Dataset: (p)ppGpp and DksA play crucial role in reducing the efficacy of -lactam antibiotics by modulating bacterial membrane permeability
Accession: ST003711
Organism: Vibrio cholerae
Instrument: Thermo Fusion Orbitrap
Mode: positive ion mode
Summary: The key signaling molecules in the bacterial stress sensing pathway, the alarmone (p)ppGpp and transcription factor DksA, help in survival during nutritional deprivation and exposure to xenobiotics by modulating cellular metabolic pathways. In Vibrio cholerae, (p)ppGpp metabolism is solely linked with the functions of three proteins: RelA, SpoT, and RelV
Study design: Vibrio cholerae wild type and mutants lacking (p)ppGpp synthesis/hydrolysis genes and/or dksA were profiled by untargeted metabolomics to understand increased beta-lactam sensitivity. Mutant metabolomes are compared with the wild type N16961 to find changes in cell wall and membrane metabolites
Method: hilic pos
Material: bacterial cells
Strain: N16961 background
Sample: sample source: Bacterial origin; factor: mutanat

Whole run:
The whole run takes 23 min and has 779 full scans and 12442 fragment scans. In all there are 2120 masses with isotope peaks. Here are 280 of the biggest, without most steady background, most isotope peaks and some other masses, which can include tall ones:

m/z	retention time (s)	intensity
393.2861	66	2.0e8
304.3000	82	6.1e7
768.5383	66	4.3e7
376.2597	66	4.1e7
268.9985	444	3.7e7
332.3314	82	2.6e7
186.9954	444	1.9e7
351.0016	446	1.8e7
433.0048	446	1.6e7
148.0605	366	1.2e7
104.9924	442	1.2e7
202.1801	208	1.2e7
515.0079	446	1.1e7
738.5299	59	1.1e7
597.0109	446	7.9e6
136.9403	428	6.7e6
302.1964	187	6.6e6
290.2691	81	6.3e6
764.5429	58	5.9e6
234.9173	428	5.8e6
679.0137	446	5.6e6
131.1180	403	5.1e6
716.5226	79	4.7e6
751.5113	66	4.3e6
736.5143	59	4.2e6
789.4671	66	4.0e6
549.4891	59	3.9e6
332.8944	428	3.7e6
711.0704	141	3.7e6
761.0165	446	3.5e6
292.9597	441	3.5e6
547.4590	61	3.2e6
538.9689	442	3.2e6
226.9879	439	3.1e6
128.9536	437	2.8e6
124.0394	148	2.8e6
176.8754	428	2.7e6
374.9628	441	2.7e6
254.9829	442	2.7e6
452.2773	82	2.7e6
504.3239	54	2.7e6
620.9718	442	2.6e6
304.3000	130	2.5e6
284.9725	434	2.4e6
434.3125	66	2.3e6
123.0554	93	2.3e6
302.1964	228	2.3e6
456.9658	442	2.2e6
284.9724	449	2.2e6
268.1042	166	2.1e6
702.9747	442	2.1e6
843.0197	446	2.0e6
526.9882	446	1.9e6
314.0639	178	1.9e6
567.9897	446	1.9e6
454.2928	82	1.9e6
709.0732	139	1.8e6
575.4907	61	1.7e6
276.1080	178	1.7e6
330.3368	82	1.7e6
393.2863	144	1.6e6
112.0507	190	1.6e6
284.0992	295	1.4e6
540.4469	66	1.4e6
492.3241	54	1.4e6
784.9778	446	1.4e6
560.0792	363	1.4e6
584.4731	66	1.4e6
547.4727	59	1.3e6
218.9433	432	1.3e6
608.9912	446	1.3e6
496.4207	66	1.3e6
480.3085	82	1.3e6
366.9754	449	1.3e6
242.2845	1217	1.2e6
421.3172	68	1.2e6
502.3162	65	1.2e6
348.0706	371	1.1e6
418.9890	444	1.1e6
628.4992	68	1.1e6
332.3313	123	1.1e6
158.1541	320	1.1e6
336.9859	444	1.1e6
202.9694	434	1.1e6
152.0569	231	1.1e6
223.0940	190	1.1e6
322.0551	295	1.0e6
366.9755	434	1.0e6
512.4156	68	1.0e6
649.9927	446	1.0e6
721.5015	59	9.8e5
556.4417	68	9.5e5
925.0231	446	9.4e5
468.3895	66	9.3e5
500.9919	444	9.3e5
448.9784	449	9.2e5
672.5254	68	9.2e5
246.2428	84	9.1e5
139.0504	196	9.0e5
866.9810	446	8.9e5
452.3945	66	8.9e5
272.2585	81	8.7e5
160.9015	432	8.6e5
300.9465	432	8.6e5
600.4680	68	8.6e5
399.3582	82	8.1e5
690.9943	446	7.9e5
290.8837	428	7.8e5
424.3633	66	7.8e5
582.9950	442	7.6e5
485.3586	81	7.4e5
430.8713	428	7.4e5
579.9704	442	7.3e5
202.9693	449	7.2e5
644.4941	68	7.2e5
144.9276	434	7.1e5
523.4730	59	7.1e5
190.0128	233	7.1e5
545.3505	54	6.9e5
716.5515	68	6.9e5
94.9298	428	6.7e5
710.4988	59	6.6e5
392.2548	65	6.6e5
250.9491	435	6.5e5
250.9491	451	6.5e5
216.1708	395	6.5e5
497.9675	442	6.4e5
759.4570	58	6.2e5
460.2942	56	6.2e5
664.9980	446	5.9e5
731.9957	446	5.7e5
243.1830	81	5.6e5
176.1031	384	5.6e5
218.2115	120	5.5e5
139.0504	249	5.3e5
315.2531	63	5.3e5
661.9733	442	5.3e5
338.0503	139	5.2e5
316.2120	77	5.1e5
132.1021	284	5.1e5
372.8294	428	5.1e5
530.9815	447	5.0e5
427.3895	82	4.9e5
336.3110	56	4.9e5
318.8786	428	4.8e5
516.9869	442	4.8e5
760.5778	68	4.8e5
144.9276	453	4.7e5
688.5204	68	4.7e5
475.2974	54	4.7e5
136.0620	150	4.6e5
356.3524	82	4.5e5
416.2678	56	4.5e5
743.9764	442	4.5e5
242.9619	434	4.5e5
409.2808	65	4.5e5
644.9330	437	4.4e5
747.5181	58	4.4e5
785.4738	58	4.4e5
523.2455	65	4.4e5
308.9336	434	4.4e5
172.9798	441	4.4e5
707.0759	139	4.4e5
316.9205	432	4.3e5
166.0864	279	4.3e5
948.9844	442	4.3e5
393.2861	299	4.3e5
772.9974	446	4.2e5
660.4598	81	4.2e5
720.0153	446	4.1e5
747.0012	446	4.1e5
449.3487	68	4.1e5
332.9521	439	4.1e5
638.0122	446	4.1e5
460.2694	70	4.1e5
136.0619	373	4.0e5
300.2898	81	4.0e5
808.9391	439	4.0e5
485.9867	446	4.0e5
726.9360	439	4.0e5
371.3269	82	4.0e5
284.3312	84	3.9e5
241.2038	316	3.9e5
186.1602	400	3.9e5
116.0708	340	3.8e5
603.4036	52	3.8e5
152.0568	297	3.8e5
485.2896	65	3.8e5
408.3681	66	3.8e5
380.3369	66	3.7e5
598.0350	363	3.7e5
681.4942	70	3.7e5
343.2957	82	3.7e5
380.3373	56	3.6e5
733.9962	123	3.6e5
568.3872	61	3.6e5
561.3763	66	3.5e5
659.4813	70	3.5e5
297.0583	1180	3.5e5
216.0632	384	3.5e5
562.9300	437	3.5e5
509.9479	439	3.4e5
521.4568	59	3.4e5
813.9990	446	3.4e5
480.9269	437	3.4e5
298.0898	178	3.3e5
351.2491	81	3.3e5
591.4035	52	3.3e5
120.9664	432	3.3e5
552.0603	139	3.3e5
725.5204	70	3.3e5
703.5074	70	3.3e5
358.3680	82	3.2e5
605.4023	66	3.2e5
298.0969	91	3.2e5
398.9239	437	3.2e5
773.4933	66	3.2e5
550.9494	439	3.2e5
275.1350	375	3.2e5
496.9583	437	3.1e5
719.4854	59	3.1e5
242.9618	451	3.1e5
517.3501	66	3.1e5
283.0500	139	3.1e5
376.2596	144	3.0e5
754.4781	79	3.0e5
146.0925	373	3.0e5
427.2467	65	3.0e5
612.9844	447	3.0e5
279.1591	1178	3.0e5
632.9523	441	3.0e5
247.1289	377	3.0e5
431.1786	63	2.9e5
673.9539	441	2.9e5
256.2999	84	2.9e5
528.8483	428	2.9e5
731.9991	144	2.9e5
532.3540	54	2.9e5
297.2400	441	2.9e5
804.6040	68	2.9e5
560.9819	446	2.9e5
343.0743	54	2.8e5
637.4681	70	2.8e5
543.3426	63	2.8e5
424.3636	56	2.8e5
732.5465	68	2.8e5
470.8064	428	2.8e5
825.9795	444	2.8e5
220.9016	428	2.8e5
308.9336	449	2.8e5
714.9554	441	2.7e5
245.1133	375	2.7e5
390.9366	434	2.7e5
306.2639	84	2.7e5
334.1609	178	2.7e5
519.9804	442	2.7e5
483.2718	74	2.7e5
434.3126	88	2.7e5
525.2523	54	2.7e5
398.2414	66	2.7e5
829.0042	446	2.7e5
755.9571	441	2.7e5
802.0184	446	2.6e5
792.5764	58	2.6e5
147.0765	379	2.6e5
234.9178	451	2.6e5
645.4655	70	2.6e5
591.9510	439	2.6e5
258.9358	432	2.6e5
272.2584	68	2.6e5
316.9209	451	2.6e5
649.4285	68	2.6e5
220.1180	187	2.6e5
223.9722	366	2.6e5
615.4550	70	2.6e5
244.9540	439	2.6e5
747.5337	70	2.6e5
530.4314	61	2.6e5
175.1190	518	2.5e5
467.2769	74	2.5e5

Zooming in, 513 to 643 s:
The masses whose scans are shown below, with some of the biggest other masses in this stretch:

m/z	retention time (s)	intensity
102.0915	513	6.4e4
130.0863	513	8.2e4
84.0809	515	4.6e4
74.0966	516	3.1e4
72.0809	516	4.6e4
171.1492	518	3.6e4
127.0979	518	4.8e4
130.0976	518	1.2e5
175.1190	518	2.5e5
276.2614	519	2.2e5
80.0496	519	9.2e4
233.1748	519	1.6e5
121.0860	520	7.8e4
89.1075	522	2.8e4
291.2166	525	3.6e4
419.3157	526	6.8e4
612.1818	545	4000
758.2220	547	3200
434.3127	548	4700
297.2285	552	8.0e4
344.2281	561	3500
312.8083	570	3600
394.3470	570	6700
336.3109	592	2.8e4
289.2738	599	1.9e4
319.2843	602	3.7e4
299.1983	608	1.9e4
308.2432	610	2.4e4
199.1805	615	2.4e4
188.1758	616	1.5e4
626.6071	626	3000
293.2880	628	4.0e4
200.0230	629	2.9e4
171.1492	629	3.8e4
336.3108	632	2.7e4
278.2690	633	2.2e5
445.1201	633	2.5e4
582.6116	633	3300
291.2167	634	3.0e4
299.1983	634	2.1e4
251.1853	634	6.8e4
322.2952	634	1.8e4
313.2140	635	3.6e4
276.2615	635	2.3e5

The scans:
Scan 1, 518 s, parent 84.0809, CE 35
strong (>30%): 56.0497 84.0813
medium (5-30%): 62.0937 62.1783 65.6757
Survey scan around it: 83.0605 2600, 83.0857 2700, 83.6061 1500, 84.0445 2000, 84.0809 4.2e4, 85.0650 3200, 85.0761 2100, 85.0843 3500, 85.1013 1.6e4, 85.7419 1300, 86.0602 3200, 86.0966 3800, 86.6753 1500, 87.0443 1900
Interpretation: C5H10N+; most likely C5H9N as [M+H]+. No structure assigned. A better scan would help confirm this. Confidence 0.78.
Possible structures for C5H9N [M+H]+ (probability): Pentanenitrile, CCCCC#N 0.37; 2-Methylbutyronitrile, CCC(C)C#N 0.10; 2-methyl-1-azabicyclo[1.1.1]pentane, CC1C2CN1C2 0.09; none of these 0.44

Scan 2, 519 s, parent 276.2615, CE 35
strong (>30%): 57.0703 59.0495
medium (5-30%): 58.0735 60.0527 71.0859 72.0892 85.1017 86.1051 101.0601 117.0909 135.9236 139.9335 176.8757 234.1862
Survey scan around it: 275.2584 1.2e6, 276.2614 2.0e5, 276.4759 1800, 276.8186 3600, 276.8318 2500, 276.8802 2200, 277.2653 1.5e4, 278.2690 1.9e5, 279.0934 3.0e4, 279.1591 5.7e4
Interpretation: C16H35O3+; most likely C16H34O3 as [M+H]+. No structure assigned. The selected precursor is its M+1 isotope peak. Confidence 0.92.

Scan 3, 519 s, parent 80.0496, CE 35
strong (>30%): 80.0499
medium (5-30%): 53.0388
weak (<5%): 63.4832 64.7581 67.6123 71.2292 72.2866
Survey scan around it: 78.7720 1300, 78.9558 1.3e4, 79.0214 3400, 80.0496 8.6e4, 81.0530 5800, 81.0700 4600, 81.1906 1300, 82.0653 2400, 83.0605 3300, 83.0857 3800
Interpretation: Composition C5H6N+; not identified further. A better scan would help confirm this.

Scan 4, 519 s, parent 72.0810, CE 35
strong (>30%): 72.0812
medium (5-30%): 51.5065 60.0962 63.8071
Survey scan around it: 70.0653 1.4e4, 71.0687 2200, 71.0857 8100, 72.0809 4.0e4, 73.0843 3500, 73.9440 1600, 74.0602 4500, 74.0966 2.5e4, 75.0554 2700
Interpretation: Composition C4H10N+; not identified further. This ion alone may not settle the call.

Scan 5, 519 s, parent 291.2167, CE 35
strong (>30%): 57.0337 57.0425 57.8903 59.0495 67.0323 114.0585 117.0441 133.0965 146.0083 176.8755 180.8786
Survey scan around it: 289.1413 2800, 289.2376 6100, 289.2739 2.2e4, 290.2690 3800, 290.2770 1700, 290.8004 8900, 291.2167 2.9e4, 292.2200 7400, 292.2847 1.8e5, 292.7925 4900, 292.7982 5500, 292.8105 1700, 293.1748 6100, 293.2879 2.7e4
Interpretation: Assigned ions: 59.0495 C3H7O+, 57.0337 C3H5O+. Tentative composition C15H31O5+. Some main peaks are unassigned, so the spectrum may be mixed.

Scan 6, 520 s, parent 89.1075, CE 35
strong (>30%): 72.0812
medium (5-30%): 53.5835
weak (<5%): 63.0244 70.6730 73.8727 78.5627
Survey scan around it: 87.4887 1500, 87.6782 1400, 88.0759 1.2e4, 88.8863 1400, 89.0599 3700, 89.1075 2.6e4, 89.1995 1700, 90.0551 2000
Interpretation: C4H13N2+; most likely C4H12N2 as [M+H]+. No structure assigned. Confidence 0.87.
Possible structures for C4H12N2 [M+H]+ (probability): Putrescine, NCCCCN 0.30; none of these 0.70

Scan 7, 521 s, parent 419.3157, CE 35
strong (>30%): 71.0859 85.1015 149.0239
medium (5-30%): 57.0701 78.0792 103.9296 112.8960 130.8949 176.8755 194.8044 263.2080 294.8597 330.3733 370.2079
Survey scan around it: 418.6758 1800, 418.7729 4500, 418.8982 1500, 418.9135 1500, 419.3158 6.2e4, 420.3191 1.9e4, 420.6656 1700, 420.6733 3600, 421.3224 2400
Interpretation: C26H43O4+; most likely C26H42O4 as [M+H]+. No structure assigned. A better scan would help confirm this. Confidence 0.93.

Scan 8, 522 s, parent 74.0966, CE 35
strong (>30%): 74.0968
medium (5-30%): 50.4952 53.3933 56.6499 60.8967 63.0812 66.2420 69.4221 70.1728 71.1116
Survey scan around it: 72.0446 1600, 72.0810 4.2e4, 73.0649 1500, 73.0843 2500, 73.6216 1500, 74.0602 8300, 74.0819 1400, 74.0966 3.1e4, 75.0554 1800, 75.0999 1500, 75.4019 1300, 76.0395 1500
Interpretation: Tentative composition C4H12N+. A better scan would help confirm this. Some main peaks are unassigned, so the spectrum may be mixed.

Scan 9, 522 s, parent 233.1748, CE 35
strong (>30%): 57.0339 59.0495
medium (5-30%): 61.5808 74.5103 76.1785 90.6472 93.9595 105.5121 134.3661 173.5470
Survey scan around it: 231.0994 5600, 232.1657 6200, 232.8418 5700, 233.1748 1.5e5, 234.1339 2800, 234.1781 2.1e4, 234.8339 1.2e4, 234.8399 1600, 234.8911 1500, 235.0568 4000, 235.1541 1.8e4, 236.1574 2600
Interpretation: Fragment formulas: 59.0495 C3H7O+, 57.0339 C3H5O+. Composition C12H25O4+; not identified further. Confidence 0.93.
Possible structures (probability): CC=COCC(C)OCC(C)OCC(C)O as [M+H]+ 0.05; Tetrapropylene glycol, CC(O)COC(C)COC(C)COC(C)CO as [M+H-H2O]+ 0.05; 3-[3-(3-prop-2-enoxypropoxy)propoxy]propan-1-ol, C=CCOCCCOCCCOCCCO as [M+H]+ 0.04; CC=COC(C)COCC(C)OCC(C)O as [M+H]+ (in silico) 0.04; none of these 0.82

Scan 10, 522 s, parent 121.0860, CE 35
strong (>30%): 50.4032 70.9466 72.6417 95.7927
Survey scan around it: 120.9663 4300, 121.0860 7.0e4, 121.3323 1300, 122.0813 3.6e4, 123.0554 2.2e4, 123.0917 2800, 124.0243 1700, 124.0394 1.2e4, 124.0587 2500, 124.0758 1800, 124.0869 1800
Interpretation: Composition C5H13O3+; not identified further. This ion alone may not settle the call. Some main peaks are unassigned, so the spectrum may be mixed.

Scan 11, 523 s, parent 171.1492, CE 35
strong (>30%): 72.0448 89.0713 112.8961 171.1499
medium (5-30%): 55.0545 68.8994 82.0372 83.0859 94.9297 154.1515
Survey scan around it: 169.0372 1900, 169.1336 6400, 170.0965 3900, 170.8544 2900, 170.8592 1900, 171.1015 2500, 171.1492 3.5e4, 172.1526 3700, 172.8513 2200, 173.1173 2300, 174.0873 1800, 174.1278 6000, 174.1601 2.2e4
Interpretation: Assigned ions: 89.0713 C3H9N2O+, 83.0859 C6H11+, 72.0448 C3H6NO+, 55.0545 C4H7+. [M+H]+ of C9H18N2O; best candidate, uncertain: 3-Cyclohexyl-1,1-dimethylurea, CN(C)C(=O)NC1CCCCC1. Confidence 0.60.
Possible structures for C9H18N2O [M+H]+ (probability): 3-Cyclohexyl-1,1-dimethylurea, CN(C)C(=O)NC1CCCCC1 0.60; N,N,4,4,6-pentamethyl-5,6-dihydro-1,3-oxazin-2-amine, CC1CC(C)(C)N=C(N(C)C)O1 0.05; none of these 0.35

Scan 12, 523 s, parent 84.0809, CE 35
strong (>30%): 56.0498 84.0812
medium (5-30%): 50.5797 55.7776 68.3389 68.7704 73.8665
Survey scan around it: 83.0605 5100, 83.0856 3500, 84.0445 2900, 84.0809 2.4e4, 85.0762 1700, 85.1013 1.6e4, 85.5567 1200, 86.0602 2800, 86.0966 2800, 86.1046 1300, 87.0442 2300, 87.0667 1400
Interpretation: Composition C5H10N+; not identified further. A better scan would help confirm this.

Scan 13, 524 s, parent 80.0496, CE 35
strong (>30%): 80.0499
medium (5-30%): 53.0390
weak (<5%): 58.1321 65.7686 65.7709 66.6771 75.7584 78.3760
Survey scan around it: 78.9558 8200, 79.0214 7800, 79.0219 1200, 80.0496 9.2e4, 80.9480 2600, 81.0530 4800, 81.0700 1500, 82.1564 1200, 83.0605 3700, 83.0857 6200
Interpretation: Composition C5H6N+; not identified further. A better scan would help confirm this.

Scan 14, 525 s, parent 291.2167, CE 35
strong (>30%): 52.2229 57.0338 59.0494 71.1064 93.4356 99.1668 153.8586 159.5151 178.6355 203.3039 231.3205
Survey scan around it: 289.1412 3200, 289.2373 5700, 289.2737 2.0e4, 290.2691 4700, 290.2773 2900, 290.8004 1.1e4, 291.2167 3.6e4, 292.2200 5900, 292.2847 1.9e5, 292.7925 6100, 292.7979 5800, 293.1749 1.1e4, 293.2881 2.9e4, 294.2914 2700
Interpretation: Composition C15H31O5+; not identified further. Some main peaks are unassigned, so the spectrum may be mixed.

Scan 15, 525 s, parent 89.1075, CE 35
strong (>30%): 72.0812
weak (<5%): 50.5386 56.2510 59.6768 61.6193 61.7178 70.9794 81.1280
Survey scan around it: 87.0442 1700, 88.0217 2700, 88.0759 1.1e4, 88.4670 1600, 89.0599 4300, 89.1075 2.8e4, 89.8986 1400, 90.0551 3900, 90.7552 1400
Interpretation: C4H13N2+; most likely C4H12N2 as [M+H]+. No structure assigned. Confidence 0.86.
Possible structures for C4H12N2 [M+H]+ (probability): Putrescine, NCCCCN 0.16; 1,1-Dimethylethylenediamine, CN(C)CCN 0.06; 3-aminopropyl(methanidyl)azanium, [CH2-][NH2+]CCCN 0.05; N-Ethylethylenediamine, CCNCCN 0.04; none of these 0.69

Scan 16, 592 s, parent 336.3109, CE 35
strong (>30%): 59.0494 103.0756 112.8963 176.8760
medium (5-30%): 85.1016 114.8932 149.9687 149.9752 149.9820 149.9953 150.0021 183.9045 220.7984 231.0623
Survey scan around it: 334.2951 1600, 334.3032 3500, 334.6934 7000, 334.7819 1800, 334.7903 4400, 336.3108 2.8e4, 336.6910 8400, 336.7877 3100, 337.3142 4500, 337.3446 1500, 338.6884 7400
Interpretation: Fragments: 103.0756 C5H11O2+, 85.1016 C6H13+, 59.0494 C3H7O+. Tentative composition C18H42NO4+. Some main peaks are unassigned, so the spectrum may be mixed.

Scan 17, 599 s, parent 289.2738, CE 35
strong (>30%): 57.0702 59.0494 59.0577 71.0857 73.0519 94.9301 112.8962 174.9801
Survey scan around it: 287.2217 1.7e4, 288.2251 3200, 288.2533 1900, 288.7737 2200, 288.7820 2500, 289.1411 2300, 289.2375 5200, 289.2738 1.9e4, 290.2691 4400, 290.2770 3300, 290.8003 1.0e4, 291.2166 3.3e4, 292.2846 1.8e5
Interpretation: Assigned product ions: 71.0857 C5H11+, 57.0702 C4H9+. C17H37O3+; most likely C17H36O3 as [M+H]+. No structure assigned. Some main peaks are unassigned, so the spectrum may be mixed.

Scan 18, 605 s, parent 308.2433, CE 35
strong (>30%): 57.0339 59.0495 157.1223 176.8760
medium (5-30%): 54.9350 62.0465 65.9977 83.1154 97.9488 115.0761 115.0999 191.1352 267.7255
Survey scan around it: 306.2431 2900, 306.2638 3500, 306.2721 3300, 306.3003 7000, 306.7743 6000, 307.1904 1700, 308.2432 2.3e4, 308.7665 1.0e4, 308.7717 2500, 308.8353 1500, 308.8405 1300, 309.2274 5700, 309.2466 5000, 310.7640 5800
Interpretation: Fragments: 157.1223 C9H17O2+, 59.0495 C3H7O+, 57.0339 C3H5O+. Tentative composition C15H34NO5+. Confidence 0.57.

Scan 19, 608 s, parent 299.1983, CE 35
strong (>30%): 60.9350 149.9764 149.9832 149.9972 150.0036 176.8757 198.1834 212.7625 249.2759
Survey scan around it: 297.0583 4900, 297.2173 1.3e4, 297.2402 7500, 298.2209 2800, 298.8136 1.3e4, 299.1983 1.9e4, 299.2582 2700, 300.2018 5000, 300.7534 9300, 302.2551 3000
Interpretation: Composition C15H32KO3+; not identified further. This ion alone may not settle the call. Some main peaks are unassigned, so the spectrum may be mixed.

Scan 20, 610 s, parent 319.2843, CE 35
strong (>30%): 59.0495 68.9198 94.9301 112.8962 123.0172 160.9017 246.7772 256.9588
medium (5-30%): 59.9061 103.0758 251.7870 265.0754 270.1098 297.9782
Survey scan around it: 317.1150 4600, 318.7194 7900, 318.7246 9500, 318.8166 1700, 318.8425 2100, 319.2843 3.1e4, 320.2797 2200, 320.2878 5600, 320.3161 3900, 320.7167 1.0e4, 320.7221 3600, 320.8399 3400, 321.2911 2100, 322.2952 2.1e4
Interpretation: Tentative composition C18H39O4+. This ion alone may not settle the call. Some main peaks are unassigned, so the spectrum may be mixed.

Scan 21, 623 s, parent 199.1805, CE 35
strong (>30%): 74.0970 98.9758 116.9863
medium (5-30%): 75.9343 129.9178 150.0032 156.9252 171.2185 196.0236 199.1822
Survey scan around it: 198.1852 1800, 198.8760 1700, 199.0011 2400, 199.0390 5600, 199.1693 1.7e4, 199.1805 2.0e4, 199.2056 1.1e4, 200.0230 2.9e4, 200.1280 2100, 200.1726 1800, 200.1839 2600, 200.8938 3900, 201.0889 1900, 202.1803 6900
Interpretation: Composition C11H23N2O+; not identified further. A better scan would help confirm this. Some main peaks are unassigned, so the spectrum may be mixed. The spectrum may be mixed.

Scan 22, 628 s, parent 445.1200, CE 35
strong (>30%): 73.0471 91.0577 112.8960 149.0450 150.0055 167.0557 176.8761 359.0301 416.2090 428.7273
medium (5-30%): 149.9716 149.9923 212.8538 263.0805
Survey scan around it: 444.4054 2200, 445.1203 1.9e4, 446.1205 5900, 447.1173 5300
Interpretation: Reads as siloxane background ion. Confidence 0.95.

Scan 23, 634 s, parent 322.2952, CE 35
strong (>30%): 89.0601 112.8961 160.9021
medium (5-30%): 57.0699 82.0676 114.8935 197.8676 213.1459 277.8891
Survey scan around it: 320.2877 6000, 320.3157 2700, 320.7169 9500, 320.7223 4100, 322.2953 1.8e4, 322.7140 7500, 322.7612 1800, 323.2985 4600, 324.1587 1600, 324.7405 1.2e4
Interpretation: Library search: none. Formula: undetermined.

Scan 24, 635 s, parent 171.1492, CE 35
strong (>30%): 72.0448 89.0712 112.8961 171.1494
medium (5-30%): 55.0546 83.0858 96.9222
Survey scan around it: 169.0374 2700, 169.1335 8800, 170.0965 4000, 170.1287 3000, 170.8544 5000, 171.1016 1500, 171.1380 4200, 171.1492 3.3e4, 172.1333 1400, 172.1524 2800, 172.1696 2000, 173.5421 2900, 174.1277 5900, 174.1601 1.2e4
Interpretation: Peaks explained: 89.0712 C3H9N2O+, 72.0448 C3H6NO+. [M+H]+ of C9H18N2O; best candidate, uncertain: 3-Cyclohexyl-1,1-dimethylurea, CN(C)C(=O)NC1CCCCC1. Confidence 0.59.
Possible structures for C9H18N2O [M+H]+ (probability): 3-Cyclohexyl-1,1-dimethylurea, CN(C)C(=O)NC1CCCCC1 0.59; N,N,4,4,6-pentamethyl-5,6-dihydro-1,3-oxazin-2-amine, CC1CC(C)(C)N=C(N(C)C)O1 0.05; none of these 0.36

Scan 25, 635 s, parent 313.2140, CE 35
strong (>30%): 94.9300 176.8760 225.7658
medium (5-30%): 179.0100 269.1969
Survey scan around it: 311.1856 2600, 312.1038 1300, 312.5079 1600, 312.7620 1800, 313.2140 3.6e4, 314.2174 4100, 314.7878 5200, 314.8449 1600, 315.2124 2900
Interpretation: Composition C16H34KO3+; not identified further. This ion alone may not settle the call. Some main peaks are unassigned, so the spectrum may be mixed.

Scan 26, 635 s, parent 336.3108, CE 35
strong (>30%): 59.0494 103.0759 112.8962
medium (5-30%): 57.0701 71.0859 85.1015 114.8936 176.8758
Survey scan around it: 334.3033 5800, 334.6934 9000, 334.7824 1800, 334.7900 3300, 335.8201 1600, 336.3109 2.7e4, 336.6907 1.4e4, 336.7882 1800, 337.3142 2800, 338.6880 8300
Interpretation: Assigned ions: 103.0759 C5H11O2+, 59.0494 C3H7O+. Tentative composition C18H42NO4+. Confidence 0.66.
Possible structures for C18H38O4 [M+NH4]+ (probability): 1-[2-[2-(2-methoxyethoxy)ethoxy]ethoxy]undecane, CCCCCCCCCCCOCCOCCOCCOC 0.53; none of these 0.47

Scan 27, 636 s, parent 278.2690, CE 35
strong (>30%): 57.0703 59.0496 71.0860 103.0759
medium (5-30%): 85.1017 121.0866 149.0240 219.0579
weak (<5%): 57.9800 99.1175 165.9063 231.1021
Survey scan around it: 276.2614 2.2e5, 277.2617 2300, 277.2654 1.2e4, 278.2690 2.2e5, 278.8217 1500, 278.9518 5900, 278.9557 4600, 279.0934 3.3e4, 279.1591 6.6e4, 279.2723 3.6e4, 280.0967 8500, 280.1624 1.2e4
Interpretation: Assigned ions: 103.0759 C5H11O2+, 59.0496 C3H7O+. Tentatively 1-[2-(2-methoxyethoxy)ethoxy]decane, CCCCCCCCCCOCCOCCOC or a related isomer (C15H32O3, [M+NH4]+). Confidence 0.52. Likely class: Organooxygen compounds.

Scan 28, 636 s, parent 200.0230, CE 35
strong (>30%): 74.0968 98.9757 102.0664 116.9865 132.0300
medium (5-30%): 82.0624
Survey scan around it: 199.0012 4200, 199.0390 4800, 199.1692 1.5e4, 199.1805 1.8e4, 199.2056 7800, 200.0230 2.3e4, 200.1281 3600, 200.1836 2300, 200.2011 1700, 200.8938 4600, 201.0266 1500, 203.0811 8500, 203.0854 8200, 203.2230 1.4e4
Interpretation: Reads as inorganic or metal-containing ion. A better scan would help confirm this. Confidence 0.78.

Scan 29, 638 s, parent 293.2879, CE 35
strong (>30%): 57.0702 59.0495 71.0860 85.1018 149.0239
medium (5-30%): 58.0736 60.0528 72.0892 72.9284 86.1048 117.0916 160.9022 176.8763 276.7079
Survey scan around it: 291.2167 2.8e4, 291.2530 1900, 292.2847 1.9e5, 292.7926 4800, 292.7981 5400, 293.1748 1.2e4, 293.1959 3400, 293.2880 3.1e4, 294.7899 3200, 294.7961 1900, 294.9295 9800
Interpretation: C16H38NO3+; most likely C16H34O3 as [M+NH4]+. No structure assigned. The selected precursor is its M+1 isotope peak. Confidence 0.89.

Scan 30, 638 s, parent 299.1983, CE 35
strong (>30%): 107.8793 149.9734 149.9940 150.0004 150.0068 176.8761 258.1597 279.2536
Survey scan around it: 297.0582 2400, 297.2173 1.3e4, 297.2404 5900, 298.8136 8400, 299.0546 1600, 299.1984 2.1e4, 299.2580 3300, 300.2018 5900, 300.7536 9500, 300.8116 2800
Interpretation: Composition C15H32KO3+; not identified further. This ion alone may not settle the call. Some main peaks are unassigned, so the spectrum may be mixed.

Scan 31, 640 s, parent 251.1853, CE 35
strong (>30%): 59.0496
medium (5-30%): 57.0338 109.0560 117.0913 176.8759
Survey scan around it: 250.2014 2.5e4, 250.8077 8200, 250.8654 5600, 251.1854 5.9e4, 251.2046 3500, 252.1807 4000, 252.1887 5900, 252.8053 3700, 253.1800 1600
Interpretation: Assigned ions: 117.0913 C6H13O2+, 59.0496 C3H7O+, 57.0338 C3H5O+. [M+H]+ of C12H26O5; best candidate, uncertain: Tetrapropylene glycol, CC(O)COC(C)COC(C)COC(C)CO. Confidence 0.53.
Possible structures for C12H26O5 [M+H]+ (probability): Tetrapropylene glycol, CC(O)COC(C)COC(C)COC(C)CO 0.53; CC(O)COC(C)COCC(C)OCC(C)O 0.06; 1-[2-[2-(2-hydroxypropoxy)propoxy]propoxy]propan-2-ol, CC(O)COCC(C)OCC(C)OCC(C)O 0.05; CC(O)COCC(C)OC(C)COCC(C)O 0.05; 3-[3-[3-(3-hydroxypropoxy)propoxy]propoxy]propan-1-ol, OCCCOCCCOCCCOCCCO 0.05; none of these 0.26

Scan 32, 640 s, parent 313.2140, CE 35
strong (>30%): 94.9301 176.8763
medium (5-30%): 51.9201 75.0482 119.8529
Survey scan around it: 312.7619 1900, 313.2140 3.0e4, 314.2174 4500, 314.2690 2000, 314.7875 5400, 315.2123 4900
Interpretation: Composition C16H34KO3+; not identified further. This ion alone may not settle the call. Some main peaks are unassigned, so the spectrum may be mixed.

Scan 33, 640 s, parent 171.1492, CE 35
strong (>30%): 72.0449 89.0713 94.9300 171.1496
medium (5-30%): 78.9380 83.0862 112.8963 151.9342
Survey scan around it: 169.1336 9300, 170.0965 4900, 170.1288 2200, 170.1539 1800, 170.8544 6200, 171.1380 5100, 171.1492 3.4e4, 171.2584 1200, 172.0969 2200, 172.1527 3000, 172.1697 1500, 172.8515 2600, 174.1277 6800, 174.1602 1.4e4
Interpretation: Fragments: 89.0713 C3H9N2O+, 83.0862 C6H11+, 72.0449 C3H6NO+. [M+H]+ of C9H18N2O; best candidate, uncertain: 3-Cyclohexyl-1,1-dimethylurea, CN(C)C(=O)NC1CCCCC1. Confidence 0.59.
Possible structures for C9H18N2O [M+H]+ (probability): 3-Cyclohexyl-1,1-dimethylurea, CN(C)C(=O)NC1CCCCC1 0.59; N,N,4,4,6-pentamethyl-5,6-dihydro-1,3-oxazin-2-amine, CC1CC(C)(C)N=C(N(C)C)O1 0.05; none of these 0.36

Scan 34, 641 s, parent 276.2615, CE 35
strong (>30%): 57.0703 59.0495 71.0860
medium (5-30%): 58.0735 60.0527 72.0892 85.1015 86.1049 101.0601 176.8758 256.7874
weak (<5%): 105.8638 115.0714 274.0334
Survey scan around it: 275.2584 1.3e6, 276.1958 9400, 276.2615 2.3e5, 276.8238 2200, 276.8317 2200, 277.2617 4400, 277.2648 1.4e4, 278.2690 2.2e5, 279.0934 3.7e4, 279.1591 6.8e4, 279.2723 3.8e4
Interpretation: C16H35O3+; most likely C16H34O3 as [M+H]+. No structure assigned. The selected precursor is its M+1 isotope peak. Confidence 0.92.

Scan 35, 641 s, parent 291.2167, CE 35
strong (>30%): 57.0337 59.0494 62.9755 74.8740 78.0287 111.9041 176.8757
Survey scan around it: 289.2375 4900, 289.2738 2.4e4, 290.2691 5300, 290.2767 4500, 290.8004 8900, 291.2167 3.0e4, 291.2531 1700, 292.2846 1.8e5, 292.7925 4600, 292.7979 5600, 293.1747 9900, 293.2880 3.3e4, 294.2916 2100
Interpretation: Assigned product ions: 59.0494 C3H7O+, 57.0337 C3H5O+. Tentative composition C15H31O5+. Some main peaks are unassigned, so the spectrum may be mixed.

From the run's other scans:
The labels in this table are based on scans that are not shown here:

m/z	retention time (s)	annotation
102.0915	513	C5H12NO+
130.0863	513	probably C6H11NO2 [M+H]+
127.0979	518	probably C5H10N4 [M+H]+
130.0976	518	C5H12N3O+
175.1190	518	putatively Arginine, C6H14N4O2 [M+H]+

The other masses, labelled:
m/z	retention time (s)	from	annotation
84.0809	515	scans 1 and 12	probably C5H9N [M+H]+
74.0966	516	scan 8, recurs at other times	tentatively C4H12N+ (the spectrum may be mixed) (perhaps background, or a peak's tail)
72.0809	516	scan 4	probably C4H10N+
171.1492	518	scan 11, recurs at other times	tentatively 3-Cyclohexyl-1,1-dimethylurea, C9H18N2O [M+H]+ (perhaps background, or a peak's tail)
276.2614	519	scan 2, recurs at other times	perhaps an isotope peak of C16H35O3+ (perhaps background, or a peak's tail)
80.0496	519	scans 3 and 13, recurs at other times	probably C5H6N+ (perhaps background, or a peak's tail)
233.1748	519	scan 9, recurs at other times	C12H25O4+ (perhaps background, or a peak's tail)
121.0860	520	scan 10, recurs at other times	probably C5H13O3+ (the spectrum may be mixed) (perhaps background, or a peak's tail)
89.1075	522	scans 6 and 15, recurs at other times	probably C4H12N2 [M+H]+ (perhaps background, or a peak's tail)
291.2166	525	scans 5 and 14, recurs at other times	tentatively C15H31O5+ (the spectrum may be mixed) (perhaps background, or a peak's tail)
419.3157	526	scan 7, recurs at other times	probably C26H42O4 [M+H]+ (perhaps background, or a peak's tail)
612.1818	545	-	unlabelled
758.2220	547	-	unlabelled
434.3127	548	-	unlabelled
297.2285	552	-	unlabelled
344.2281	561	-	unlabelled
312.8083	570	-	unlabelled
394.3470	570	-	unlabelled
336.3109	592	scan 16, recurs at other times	tentatively C18H42NO4+ (the spectrum may be mixed) (perhaps background, or a peak's tail)
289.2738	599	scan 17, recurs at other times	probably C17H36O3 [M+H]+ (the spectrum may be mixed) (perhaps background, or a peak's tail)
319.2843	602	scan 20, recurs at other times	tentatively C18H39O4+ (the spectrum may be mixed) (perhaps background, or a peak's tail)
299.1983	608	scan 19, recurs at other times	probably C15H32KO3+ (the spectrum may be mixed) (perhaps background, or a peak's tail)
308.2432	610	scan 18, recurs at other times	tentatively C15H34NO5+ (perhaps background, or a peak's tail)
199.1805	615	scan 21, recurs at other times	probably C11H23N2O+ (the spectrum may be mixed) (perhaps background, or a peak's tail)
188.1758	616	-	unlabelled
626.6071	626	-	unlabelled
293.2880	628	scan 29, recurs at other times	perhaps an isotope peak of C16H38NO3+ (perhaps background, or a peak's tail)
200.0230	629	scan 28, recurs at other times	probably an inorganic or metal-containing ion (perhaps background, or a peak's tail)
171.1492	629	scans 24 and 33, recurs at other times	tentatively 3-Cyclohexyl-1,1-dimethylurea, C9H18N2O [M+H]+ (perhaps background, or a peak's tail)
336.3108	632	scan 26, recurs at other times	tentatively C18H42NO4+ (perhaps background, or a peak's tail)
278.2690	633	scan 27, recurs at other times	tentatively 1-[2-(2-methoxyethoxy)ethoxy]decane or an isomer, C15H32O3 [M+NH4]+, usually a lab contaminant (perhaps background, or a peak's tail)
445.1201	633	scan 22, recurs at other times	probably a siloxane background ion (perhaps background, or a peak's tail)
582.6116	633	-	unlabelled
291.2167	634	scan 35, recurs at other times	tentatively C15H31O5+ (the spectrum may be mixed) (perhaps background, or a peak's tail)
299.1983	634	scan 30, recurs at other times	probably C15H32KO3+ (the spectrum may be mixed) (perhaps background, or a peak's tail)
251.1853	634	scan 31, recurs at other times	tentatively Tetrapropylene glycol, C12H26O5 [M+H]+, usually a lab contaminant (perhaps background, or a peak's tail)
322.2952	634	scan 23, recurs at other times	unlabelled (perhaps background, or a peak's tail)
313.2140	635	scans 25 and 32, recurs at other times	probably C16H34KO3+ (the spectrum may be mixed) (perhaps background, or a peak's tail)
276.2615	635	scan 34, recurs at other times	perhaps an isotope peak of C16H35O3+ (perhaps background, or a peak's tail)